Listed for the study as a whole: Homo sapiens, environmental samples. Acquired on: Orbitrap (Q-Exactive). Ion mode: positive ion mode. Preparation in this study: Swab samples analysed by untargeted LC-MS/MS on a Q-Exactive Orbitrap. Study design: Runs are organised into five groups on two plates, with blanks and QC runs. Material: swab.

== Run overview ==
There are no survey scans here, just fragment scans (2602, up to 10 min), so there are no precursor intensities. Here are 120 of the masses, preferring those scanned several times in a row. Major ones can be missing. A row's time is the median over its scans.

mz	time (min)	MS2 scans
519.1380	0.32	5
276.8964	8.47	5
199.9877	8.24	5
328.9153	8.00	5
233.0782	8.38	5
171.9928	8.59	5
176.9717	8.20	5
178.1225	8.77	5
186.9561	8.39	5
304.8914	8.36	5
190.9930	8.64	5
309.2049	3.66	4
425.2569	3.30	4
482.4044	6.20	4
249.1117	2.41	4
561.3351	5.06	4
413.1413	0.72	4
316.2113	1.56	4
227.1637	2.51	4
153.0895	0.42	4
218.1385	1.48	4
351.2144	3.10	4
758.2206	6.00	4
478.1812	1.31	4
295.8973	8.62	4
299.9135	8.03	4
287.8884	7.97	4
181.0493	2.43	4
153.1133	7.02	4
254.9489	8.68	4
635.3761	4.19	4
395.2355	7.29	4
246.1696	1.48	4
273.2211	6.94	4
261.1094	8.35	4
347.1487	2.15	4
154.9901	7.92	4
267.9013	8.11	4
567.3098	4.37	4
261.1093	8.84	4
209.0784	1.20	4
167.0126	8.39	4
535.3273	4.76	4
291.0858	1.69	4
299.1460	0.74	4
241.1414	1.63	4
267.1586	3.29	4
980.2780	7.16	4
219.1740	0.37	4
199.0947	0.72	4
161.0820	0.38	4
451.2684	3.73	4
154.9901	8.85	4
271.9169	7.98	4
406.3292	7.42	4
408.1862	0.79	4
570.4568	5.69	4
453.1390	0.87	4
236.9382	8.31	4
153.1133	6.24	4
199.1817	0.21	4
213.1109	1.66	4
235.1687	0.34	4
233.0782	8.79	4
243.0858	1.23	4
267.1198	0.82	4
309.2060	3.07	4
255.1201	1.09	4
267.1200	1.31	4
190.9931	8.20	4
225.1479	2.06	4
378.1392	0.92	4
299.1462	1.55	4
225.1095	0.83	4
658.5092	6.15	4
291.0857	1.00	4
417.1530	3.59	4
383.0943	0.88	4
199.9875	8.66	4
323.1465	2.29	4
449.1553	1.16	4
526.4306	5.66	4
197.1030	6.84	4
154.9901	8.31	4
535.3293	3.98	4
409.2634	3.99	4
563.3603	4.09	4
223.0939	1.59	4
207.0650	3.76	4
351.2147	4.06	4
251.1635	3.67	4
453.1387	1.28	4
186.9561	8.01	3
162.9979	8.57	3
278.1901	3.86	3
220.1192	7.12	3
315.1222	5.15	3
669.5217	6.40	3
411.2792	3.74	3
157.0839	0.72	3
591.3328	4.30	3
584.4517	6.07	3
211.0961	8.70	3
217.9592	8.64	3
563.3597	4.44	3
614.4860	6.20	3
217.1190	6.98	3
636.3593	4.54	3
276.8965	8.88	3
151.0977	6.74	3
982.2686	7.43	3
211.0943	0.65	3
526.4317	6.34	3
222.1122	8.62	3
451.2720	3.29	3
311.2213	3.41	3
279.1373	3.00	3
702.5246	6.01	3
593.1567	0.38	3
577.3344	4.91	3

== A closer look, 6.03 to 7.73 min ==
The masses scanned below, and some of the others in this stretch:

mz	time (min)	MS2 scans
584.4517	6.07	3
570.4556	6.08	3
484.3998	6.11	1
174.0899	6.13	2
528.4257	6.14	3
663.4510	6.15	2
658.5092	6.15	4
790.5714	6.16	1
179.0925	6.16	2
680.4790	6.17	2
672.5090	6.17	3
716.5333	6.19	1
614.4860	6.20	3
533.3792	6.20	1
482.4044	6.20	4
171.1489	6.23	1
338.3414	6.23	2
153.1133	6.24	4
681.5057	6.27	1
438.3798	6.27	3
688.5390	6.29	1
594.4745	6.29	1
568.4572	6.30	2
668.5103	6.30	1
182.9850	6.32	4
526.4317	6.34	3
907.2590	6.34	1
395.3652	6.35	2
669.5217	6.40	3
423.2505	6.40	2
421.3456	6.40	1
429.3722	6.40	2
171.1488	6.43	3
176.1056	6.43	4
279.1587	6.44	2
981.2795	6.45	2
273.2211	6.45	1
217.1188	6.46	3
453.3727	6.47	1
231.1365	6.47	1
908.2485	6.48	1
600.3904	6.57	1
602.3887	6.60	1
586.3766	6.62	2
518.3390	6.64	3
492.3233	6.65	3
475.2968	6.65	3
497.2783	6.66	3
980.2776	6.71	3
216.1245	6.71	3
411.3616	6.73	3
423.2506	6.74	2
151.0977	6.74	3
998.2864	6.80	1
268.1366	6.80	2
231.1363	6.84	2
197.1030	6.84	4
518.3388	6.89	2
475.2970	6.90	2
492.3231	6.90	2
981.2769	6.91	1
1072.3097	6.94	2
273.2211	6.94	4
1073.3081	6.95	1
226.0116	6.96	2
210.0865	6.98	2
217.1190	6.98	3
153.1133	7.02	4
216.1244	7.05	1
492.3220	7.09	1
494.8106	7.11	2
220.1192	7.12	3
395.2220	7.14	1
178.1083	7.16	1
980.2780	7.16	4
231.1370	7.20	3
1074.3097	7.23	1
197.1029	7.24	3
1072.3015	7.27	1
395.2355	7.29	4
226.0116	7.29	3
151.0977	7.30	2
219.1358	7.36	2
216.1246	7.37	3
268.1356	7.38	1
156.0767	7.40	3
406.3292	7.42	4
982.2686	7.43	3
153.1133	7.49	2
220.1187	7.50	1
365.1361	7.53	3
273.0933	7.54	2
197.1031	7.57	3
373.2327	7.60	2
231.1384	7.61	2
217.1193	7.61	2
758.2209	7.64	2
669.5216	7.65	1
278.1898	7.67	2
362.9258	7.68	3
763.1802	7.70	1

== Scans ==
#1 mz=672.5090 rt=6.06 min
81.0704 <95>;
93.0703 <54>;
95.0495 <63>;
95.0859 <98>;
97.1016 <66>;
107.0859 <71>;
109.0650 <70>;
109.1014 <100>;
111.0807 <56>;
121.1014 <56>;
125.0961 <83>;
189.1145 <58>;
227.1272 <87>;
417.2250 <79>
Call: By mass alone: 111.0807 C7H11O+, 109.1014 C8H13+, 109.0650 C7H9O+, 107.0859 C8H11+, 97.1016 C7H13+, 95.0859 C7H11+, 95.0495 C6H7O+, 93.0703 C7H9+, 81.0704 C6H9+. Tentative formulas, best first: C41H71NO4P+ 0.13.

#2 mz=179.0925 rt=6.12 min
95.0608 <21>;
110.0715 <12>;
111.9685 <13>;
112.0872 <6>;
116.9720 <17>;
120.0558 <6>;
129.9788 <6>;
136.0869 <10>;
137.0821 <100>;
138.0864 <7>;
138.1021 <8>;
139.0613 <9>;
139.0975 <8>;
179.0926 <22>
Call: Ion C8H11N4O+, likely [M+H]+ of C8H10N4O; structure open.
Peak assignments:
95.0608 = C5H7N2+
110.0715 = C5H8N3+
112.0872 = C5H10N3+
120.0558 = C6H6N3+
136.0869 = C7H10N3+
137.0821 = C6H9N4+
139.0613 = C5H7N4O+
179.0926 = C8H11N4O+ precursor

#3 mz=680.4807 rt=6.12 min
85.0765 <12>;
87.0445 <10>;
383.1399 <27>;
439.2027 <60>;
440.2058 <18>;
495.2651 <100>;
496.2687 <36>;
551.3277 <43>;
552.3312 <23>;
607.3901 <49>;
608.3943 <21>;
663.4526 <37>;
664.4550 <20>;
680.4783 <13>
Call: Likely Tris(2,4-di-tert-butylphenyl)phosphate, CC(C)(C)c1ccc(OP(=O)(Oc2ccc(C(C)(C)C)cc2C(C)(C)C)Oc2ccc(C(C)(C)C)cc2C(C)(C)C)c(C(C)(C)C)c1 (C42H63O4P, [M+NH4]+). Likely class: Organic phosphoric acids and derivatives.
Peak assignments:
383.1399 = C22H24O4P+
439.2027 = C26H32O4P+
495.2651 = C30H40O4P+
551.3277 = C34H48O4P+
607.3901 = C38H56O4P+
663.4526 = C42H64O4P+
680.4783 = C42H67NO4P+ precursor
Ranked candidates for C42H63O4P [M+NH4]+:
Tris(2,4-di-tert-butylphenyl)phosphate, CC(C)(C)c1ccc(OP(=O)(Oc2ccc(C(C)(C)C)cc2C(C)(C)C)Oc2ccc(C(C)(C)C)cc2C(C)(C)C)c(C(C)(C)C)c1 (0.83)
something else (0.17)

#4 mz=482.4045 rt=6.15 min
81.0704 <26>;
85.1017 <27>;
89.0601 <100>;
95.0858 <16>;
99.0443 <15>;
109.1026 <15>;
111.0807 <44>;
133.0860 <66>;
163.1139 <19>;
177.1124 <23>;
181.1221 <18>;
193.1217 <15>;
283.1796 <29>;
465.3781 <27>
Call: Ion C25H56NO7+, likely [M+NH4]+ of C25H52O7; structure open. Likely class: Organooxygen compounds. A better scan would help confirm this.
Peak assignments:
81.0704 = C6H9+
85.1017 = C6H13+
95.0858 = C7H11+
99.0443 = C5H7O2+
111.0807 = C7H11O+
181.1221 = C11H17O2+
193.1217 = C12H17O2+
465.3781 = C25H53O7+

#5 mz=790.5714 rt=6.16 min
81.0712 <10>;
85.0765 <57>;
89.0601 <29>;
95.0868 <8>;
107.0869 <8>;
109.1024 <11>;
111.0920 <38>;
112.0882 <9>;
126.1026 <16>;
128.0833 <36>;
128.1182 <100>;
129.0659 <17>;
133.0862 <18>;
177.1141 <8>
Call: By mass alone: 129.0659 C5H9N2O2+, 128.1182 C6H14N3+, 126.1026 C6H12N3+, 111.0920 C6H11N2+, 89.0601 C4H9O2+, 85.0765 C4H9N2+. Commonly read as 89.0601 (polyethylene glycol unit), though other structures fit.

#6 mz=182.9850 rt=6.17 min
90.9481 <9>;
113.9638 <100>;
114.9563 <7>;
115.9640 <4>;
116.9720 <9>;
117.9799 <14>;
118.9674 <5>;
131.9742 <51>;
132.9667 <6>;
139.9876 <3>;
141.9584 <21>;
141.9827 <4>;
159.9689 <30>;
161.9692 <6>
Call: Likely inorganic or metal-containing ion.

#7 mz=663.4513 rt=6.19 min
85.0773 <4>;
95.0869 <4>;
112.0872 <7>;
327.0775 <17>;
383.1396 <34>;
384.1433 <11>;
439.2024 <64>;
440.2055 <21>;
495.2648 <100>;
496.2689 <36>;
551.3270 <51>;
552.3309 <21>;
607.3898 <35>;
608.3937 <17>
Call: Comes out with scan 3, and together they fit one molecule, C42H63O4P, as [M+NH4]+ there and [M+H]+ here. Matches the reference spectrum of Tris(2,4-di-tert-butylphenyl)phosphate. Formula C42H63O4P, ion [M+H]+, structure CC(C)(C)c1ccc(OP(=O)(Oc2ccc(C(C)(C)C)cc2C(C)(C)C)Oc2ccc(C(C)(C)C)cc2C(C)(C)C)c(C(C)(C)C)c1. (Organic acids and derivatives > Organic phosphoric acids and derivatives).
Peak assignments:
327.0775 = C18H16O4P+
383.1396 = C22H24O4P+
439.2024 = C26H32O4P+
495.2648 = C30H40O4P+
551.3270 = C34H48O4P+
607.3898 = C38H56O4P+

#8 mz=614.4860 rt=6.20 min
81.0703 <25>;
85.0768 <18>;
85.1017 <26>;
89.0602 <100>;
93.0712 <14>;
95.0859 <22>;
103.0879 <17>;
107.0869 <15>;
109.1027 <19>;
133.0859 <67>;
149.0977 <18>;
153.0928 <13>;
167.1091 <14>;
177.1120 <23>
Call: Ion C31H68NO10+, likely [M+NH4]+ of C31H64O10; structure open. A better scan would help confirm this.
Peak assignments:
81.0703 = C6H9+
85.1017 = C6H13+
89.0602 = C4H9O2+
95.0859 = C7H11+
177.1120 = C8H17O4+
Ranked candidates for C31H64O10 [M+NH4]+:
CCCCCCCCCCCCCOCCOCCOCCOCCOCCOCCOCCOCCOCCO (0.34)
CC(C)CCCCCCCCCCOCCOCCOCCOCCOCCOCCOCCOCCOCCO (0.09)
something else (0.57)

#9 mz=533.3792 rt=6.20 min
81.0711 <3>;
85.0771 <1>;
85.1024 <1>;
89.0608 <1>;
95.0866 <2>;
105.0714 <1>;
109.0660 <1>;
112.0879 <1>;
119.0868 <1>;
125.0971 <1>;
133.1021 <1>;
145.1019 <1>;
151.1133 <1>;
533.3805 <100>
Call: Ion formula C30H54NaO6+; adduct and structure open. This ion alone may not settle the call.

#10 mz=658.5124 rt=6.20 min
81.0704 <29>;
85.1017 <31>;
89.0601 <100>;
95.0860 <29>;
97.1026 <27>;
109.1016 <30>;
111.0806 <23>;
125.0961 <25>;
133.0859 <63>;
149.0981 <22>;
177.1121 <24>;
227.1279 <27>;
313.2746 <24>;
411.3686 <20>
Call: Tentatively C13-Alcohol-10-ethoxylate, CCCCCCCCCCCCCOCCOCCOCCOCCOCCOCCOCCOCCOCCOCCO or a related isomer (C33H68O11, [M+NH4]+). A better scan would help confirm this.
Peak assignments:
81.0704 = C6H9+
85.1017 = C6H13+
89.0601 = C4H9O2+
95.0860 = C7H11+
109.1016 = C8H13+
111.0806 = C7H11O+
177.1121 = C8H17O4+
227.1279 = C12H19O4+
313.2746 = C19H37O3+
Ranked candidates for C33H68O11 [M+NH4]+:
C13-Alcohol-10-ethoxylate, CCCCCCCCCCCCCOCCOCCOCCOCCOCCOCCOCCOCCOCCOCCO (0.29)
CC(C)CCCCCCCCCCOCCOCCOCCOCCOCCOCCOCCOCCOCCOCCO (0.03)
something else (0.68)

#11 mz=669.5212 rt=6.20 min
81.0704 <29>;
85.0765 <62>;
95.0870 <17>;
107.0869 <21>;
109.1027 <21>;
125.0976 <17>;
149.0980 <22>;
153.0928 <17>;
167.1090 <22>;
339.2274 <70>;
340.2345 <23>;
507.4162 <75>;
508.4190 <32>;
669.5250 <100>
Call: By mass alone: 85.0765 C4H9N2+, 81.0704 C6H9+.

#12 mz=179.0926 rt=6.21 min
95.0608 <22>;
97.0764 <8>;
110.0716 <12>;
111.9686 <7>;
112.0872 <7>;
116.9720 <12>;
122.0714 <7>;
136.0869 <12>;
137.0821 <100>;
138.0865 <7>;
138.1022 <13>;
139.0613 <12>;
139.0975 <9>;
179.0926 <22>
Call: Ion C8H11N4O+, likely [M+H]+ of C8H10N4O; structure open.
Peak assignments:
95.0608 = C5H7N2+
97.0764 = C5H9N2+
110.0716 = C5H8N3+
112.0872 = C5H10N3+
122.0714 = C6H8N3+
136.0869 = C7H10N3+
137.0821 = C6H9N4+
139.0613 = C5H7N4O+
179.0926 = C8H11N4O+ precursor

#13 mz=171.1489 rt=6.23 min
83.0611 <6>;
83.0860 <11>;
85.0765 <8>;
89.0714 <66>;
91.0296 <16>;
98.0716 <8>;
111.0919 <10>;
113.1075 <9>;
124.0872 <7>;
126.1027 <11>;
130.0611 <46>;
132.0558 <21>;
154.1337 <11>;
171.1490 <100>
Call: Ion formula probably C9H19N2O+. This spectrum alone may not be enough to confirm it.

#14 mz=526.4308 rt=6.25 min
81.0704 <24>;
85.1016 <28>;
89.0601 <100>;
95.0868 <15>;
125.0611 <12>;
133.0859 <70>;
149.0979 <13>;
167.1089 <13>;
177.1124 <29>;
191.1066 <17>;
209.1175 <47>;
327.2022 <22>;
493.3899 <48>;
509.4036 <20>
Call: Ion C27H60NO8+, likely [M+NH4]+ of C27H56O8; structure open. Likely class: Organooxygen compounds.
Peak assignments:
81.0704 = C6H9+
85.1016 = C6H13+
191.1066 = C12H15O2+
209.1175 = C12H17O3+
327.2022 = C14H31O8+
509.4036 = C27H57O8+
Ranked candidates for C27H56O8 [M+NH4]+:
CCCCCCCCCCCCCOCCOCCOCCOCCOCCOCCOCCO (0.17)
CC(C)CCCCCCCCCCOCCOCCOCCOCCOCCOCCOCCO (0.05)
something else (0.78)

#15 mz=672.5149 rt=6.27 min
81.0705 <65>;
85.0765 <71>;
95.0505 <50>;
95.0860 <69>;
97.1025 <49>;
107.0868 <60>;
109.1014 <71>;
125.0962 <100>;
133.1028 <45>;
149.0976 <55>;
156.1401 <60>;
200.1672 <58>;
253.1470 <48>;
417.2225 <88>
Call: By mass alone: 109.1014 C8H13+, 95.0860 C7H11+, 85.0765 C4H9N2+, 81.0705 C6H9+.

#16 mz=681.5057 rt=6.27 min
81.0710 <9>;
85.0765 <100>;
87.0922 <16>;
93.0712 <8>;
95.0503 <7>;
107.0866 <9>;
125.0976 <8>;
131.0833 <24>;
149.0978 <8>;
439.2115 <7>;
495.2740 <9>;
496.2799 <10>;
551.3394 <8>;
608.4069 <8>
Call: By mass alone: 87.0922 C4H11N2+, 85.0765 C4H9N2+.

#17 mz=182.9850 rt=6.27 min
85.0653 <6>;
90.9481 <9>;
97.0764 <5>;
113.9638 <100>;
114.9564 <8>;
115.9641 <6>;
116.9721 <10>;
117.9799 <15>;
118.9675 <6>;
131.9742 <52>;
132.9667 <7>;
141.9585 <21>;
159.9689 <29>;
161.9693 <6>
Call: Likely inorganic or metal-containing ion.

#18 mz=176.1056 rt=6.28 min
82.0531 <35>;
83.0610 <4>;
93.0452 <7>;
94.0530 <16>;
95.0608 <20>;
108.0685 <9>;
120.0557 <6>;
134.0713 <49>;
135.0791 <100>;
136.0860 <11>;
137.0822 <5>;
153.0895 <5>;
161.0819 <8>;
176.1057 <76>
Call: By mass alone: 134.0713 C7H8N3+.

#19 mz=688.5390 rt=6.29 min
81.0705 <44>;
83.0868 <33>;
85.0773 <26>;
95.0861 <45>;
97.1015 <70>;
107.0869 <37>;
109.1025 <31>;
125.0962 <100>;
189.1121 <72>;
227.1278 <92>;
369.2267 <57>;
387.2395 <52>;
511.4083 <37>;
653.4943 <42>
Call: Ion formula probably C38H74NO9+.
Peak assignments:
81.0705 = C6H9+
95.0861 = C7H11+
97.1015 = C7H13+
189.1121 = C9H17O4+
227.1278 = C12H19O4+
369.2267 = C20H33O6+
387.2395 = C20H35O7+

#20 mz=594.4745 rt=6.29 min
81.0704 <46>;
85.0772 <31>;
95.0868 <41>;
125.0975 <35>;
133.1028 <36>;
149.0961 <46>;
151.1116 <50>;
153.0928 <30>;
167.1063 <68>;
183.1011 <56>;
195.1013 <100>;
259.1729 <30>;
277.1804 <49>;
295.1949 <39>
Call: By mass alone: 81.0704 C6H9+.

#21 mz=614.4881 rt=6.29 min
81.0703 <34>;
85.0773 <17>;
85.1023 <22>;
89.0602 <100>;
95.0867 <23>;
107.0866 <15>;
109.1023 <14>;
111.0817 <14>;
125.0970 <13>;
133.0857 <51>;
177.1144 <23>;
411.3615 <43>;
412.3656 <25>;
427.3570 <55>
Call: By mass alone: 89.0602 C4H9O2+, 81.0703 C6H9+. Commonly read as 89.0602 (polyethylene glycol unit), though other structures fit.

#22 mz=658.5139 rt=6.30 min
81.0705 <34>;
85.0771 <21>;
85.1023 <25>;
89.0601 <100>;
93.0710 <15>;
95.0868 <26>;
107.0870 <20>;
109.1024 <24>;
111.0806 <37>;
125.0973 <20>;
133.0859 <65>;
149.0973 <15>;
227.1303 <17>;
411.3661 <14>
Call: By mass alone: 111.0806 C7H11O+, 89.0601 C4H9O2+, 81.0705 C6H9+. Commonly read as 89.0601 (polyethylene glycol unit), though other structures fit.

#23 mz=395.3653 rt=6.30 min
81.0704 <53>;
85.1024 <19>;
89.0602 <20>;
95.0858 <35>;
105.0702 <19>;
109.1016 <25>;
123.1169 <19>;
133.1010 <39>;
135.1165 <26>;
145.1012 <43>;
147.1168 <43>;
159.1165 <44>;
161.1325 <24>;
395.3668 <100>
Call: Ion C29H47+, likely [M+H-2H2O]+ of C29H50O2; structure open.
Peak assignments:
81.0704 = C6H9+
95.0858 = C7H11+
105.0702 = C8H9+
109.1016 = C8H13+
123.1169 = C9H15+
135.1165 = C10H15+
145.1012 = C11H13+
147.1168 = C11H15+
159.1165 = C12H15+
161.1325 = C12H17+
395.3668 = C29H47+ precursor

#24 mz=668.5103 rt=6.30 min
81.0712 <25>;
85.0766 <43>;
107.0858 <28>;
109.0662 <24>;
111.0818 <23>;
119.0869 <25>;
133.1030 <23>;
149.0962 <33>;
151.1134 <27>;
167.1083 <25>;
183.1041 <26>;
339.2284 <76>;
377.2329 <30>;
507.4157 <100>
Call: By mass alone: 107.0858 C8H11+, 85.0766 C4H9N2+.

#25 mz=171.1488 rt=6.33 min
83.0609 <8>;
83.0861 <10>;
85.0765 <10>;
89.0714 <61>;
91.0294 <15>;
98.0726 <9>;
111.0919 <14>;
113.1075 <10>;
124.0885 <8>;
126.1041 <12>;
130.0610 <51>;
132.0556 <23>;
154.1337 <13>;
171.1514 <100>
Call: By mass alone: 113.1075 C6H13N2+, 111.0919 C6H11N2+, 89.0714 C3H9N2O+, 85.0765 C4H9N2+, 83.0861 C6H11+, 83.0609 C4H7N2+.

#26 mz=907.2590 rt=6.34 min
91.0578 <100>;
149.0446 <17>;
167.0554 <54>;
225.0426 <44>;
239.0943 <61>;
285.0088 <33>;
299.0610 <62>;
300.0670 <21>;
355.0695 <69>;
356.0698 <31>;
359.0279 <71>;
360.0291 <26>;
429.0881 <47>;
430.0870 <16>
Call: Likely siloxane background ion.

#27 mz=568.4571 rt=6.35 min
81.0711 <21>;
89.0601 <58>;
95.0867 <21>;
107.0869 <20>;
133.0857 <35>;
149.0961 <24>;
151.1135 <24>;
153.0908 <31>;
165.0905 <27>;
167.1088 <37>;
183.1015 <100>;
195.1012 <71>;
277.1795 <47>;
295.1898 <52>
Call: Ion C33H62NO6+, likely [M+NH4]+ of C33H58O6; structure open.
Peak assignments:
165.0905 = C10H13O2+
183.1015 = C10H15O3+
195.1012 = C11H15O3+
277.1795 = C17H25O3+
295.1898 = C17H27O4+

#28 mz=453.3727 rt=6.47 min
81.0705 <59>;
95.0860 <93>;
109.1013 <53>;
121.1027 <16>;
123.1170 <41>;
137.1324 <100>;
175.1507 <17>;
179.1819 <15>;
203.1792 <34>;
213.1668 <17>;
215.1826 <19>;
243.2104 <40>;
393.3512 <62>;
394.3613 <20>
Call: Ion formula C31H49O2+; adduct and structure open.
Peak assignments:
81.0705 = C6H9+
95.0860 = C7H11+
109.1013 = C8H13+
123.1170 = C9H15+
137.1324 = C10H17+
203.1792 = C15H23+
243.2104 = C18H27+
393.3512 = C29H45+
394.3613 = C29H46+•

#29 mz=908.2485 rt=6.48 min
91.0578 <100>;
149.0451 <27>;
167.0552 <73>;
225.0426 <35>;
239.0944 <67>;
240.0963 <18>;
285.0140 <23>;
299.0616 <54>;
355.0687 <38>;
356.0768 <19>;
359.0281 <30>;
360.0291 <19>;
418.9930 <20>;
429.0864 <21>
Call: Likely siloxane background ion.

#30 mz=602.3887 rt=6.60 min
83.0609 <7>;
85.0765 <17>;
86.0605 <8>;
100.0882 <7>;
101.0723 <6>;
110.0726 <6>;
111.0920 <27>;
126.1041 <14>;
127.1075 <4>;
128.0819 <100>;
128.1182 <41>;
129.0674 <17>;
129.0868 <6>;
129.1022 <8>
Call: By mass alone: 129.1022 C6H13N2O+, 128.1182 C6H14N3+, 128.0819 C5H10N3O+, 111.0920 C6H11N2+, 86.0605 C4H8NO+, 85.0765 C4H9N2+, 83.0609 C4H7N2+.

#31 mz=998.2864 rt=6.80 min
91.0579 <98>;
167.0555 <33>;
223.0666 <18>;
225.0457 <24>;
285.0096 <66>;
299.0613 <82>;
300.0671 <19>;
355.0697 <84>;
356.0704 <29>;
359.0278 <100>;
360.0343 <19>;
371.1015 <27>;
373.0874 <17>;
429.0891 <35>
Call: Likely siloxane background ion.

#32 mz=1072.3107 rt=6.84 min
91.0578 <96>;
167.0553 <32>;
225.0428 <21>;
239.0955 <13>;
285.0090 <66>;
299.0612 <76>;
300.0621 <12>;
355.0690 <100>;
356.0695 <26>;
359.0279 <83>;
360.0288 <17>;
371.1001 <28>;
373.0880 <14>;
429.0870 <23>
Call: Likely siloxane background ion.

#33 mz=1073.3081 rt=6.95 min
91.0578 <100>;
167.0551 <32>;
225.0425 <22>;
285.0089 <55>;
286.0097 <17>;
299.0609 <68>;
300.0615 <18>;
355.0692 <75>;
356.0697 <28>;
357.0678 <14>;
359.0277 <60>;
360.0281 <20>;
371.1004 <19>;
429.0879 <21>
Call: Likely siloxane background ion.

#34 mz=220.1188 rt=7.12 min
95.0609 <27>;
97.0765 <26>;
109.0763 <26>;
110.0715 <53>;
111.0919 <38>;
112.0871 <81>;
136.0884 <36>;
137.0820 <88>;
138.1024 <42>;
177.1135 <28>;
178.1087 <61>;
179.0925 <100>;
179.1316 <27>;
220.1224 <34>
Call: Ion formula probably C10H14N5O+.
Peak assignments:
95.0609 = C5H7N2+
97.0765 = C5H9N2+
109.0763 = C6H9N2+
110.0715 = C5H8N3+
111.0919 = C6H11N2+
112.0871 = C5H10N3+
137.0820 = C6H9N4+
138.1024 = C7H12N3+
178.1087 = C8H12N5+
179.0925 = C8H11N4O+

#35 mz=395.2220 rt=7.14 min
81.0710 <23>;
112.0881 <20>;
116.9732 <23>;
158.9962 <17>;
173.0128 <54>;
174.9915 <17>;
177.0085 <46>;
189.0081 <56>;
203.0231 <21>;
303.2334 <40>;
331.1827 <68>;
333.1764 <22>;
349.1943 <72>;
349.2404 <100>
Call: Probably not a sample metabolite as such: calcium adduct ion, CaC16H39N2O4S+.

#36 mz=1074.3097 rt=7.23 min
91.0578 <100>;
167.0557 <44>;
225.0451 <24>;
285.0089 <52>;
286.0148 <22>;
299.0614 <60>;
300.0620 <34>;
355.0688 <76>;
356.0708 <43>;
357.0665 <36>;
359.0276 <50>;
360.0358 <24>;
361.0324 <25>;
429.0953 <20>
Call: Likely siloxane background ion.

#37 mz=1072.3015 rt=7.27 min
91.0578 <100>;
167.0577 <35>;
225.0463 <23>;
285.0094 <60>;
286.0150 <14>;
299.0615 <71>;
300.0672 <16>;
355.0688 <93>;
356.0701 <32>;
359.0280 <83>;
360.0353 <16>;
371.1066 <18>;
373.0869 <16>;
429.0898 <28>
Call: Likely siloxane background ion.

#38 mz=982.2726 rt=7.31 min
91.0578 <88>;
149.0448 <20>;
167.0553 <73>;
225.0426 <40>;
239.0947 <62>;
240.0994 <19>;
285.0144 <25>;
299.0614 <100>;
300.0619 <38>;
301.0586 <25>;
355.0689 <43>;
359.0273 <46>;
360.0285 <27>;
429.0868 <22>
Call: Likely siloxane background ion.

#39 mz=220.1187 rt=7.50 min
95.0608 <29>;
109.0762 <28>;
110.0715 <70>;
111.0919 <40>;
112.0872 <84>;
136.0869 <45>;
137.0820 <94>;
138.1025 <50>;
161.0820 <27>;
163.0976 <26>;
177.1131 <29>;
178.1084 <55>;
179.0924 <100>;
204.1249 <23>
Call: Ion formula probably C10H14N5O+.
Peak assignments:
95.0608 = C5H7N2+
109.0762 = C6H9N2+
110.0715 = C5H8N3+
111.0919 = C6H11N2+
112.0872 = C5H10N3+
136.0869 = C7H10N3+
137.0820 = C6H9N4+
138.1025 = C7H12N3+
161.0820 = C8H9N4+
163.0976 = C8H11N4+
178.1084 = C8H12N5+
179.0924 = C8H11N4O+

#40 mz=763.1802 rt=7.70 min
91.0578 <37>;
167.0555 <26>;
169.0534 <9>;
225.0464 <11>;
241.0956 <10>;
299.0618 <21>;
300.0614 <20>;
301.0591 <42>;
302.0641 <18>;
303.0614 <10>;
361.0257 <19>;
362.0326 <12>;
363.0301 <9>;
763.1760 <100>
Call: No annotation.

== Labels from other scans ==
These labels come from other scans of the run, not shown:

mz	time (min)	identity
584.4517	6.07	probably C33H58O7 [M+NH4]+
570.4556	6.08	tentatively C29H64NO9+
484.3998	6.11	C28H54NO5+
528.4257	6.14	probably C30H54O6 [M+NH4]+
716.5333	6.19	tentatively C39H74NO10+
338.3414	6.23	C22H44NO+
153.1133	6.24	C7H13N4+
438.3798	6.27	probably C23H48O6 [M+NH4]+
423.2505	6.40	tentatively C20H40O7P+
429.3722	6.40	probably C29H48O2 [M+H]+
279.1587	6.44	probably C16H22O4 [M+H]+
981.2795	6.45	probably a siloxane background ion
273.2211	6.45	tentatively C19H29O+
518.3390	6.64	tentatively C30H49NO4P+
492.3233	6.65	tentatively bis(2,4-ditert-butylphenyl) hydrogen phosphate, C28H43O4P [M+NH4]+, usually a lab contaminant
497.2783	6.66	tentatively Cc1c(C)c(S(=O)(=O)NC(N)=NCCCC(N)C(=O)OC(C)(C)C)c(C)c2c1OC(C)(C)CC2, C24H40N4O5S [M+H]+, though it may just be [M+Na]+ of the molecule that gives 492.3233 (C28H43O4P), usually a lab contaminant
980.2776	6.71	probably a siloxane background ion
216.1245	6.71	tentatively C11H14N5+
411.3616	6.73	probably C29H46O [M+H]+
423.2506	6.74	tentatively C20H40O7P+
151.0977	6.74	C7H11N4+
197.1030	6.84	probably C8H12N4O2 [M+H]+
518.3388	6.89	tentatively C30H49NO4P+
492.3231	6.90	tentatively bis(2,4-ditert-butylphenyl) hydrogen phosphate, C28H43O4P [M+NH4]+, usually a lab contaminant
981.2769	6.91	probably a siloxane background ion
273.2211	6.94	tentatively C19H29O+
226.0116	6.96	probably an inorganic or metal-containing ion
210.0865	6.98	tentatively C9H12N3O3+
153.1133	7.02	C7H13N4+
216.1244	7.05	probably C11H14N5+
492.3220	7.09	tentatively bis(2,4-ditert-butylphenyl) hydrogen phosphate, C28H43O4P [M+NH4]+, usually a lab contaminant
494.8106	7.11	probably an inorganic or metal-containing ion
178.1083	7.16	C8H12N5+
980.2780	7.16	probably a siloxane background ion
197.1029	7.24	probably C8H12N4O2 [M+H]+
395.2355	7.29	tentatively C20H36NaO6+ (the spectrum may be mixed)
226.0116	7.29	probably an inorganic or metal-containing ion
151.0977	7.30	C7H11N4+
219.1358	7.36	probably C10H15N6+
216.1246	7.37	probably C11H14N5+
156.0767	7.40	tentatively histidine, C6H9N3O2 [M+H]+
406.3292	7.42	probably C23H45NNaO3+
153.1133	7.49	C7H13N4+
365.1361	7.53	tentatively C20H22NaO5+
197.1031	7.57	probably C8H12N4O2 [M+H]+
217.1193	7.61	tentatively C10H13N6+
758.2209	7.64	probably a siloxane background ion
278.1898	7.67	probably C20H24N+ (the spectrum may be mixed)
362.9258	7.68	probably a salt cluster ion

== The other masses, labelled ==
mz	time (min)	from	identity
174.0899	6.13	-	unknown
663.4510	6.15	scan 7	putatively Tris(2,4-di-tert-butylphenyl)phosphate, C42H63O4P [M+H]+, usually a lab contaminant
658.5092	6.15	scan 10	tentatively C13-Alcohol-10-ethoxylate or an isomer, C33H68O11 [M+NH4]+, usually a lab contaminant
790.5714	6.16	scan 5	unknown
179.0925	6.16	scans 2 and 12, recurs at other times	probably C8H10N4O [M+H]+ (perhaps background, or a peak's tail)
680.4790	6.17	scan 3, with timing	probably [M+NH4]+ of the molecule that gives 663.4510 (putatively Tris(2,4-di-tert-butylphenyl)phosphate), usually a lab contaminant
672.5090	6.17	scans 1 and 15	unknown
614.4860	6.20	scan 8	probably C31H64O10 [M+NH4]+
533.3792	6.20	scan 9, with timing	probably [M+Na]+ of the molecule that gives 528.4257 (C30H54O6)
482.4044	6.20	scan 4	probably C25H52O7 [M+NH4]+
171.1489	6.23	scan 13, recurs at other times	tentatively C9H19N2O+ (perhaps background, or a peak's tail)
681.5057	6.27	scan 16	unknown
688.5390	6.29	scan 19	tentatively C38H74NO9+
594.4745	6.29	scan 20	unknown
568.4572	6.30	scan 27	probably C33H58O6 [M+NH4]+
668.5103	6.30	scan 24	unknown
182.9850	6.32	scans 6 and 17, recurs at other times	probably an inorganic or metal-containing ion (perhaps background, or a peak's tail)
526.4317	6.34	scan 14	probably C27H56O8 [M+NH4]+
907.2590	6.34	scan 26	probably a siloxane background ion
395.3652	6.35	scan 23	probably C29H50O2 [M+H-2H2O]+
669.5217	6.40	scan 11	unknown
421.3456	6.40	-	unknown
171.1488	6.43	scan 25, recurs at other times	unknown (perhaps background, or a peak's tail)
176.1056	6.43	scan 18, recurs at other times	unknown (perhaps background, or a peak's tail)
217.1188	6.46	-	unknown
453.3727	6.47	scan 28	C31H49O2+
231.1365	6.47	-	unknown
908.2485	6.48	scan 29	probably a siloxane background ion
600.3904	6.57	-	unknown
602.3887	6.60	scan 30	unknown
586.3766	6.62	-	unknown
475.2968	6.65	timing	probably [M+H]+ of the molecule that gives 492.3233 (C28H43O4P), usually a lab contaminant
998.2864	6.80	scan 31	probably a siloxane background ion
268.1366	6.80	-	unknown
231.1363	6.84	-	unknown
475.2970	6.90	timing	probably [M+H]+ of the molecule that gives 492.3231 (C28H43O4P), usually a lab contaminant
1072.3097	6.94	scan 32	probably a siloxane background ion
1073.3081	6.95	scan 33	probably a siloxane background ion
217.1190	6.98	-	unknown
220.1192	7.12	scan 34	tentatively C10H14N5O+
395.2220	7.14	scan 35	probably a calcium adduct ion
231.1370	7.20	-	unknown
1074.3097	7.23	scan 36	probably a siloxane background ion
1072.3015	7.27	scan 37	probably a siloxane background ion
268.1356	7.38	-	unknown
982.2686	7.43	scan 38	probably a siloxane background ion
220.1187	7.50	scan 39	tentatively C10H14N5O+
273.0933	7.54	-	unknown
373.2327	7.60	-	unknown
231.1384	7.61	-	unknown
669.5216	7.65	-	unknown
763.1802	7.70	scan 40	unknown

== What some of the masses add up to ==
- At 6.14 min, 2 masses probably come from one molecule, C30H54O6: 528.4257 [M+NH4]+ and 533.3792 [M+Na]+.
- At 6.15 min, 2 masses probably come from one molecule, putatively Tris(2,4-di-tert-butylphenyl)phosphate (C42H63O4P), usually a lab contaminant: 663.4510 [M+H]+ and 680.4790 [M+NH4]+.
- At 6.65 min, 2 masses probably come from one molecule, tentatively bis(2,4-ditert-butylphenyl) hydrogen phosphate (C28H43O4P), usually a lab contaminant: 492.3233 [M+NH4]+ and 475.2968 [M+H]+.
- At 6.90 min, 2 masses probably come from one molecule, tentatively bis(2,4-ditert-butylphenyl) hydrogen phosphate (C28H43O4P), usually a lab contaminant: 492.3231 [M+NH4]+ and 475.2970 [M+H]+.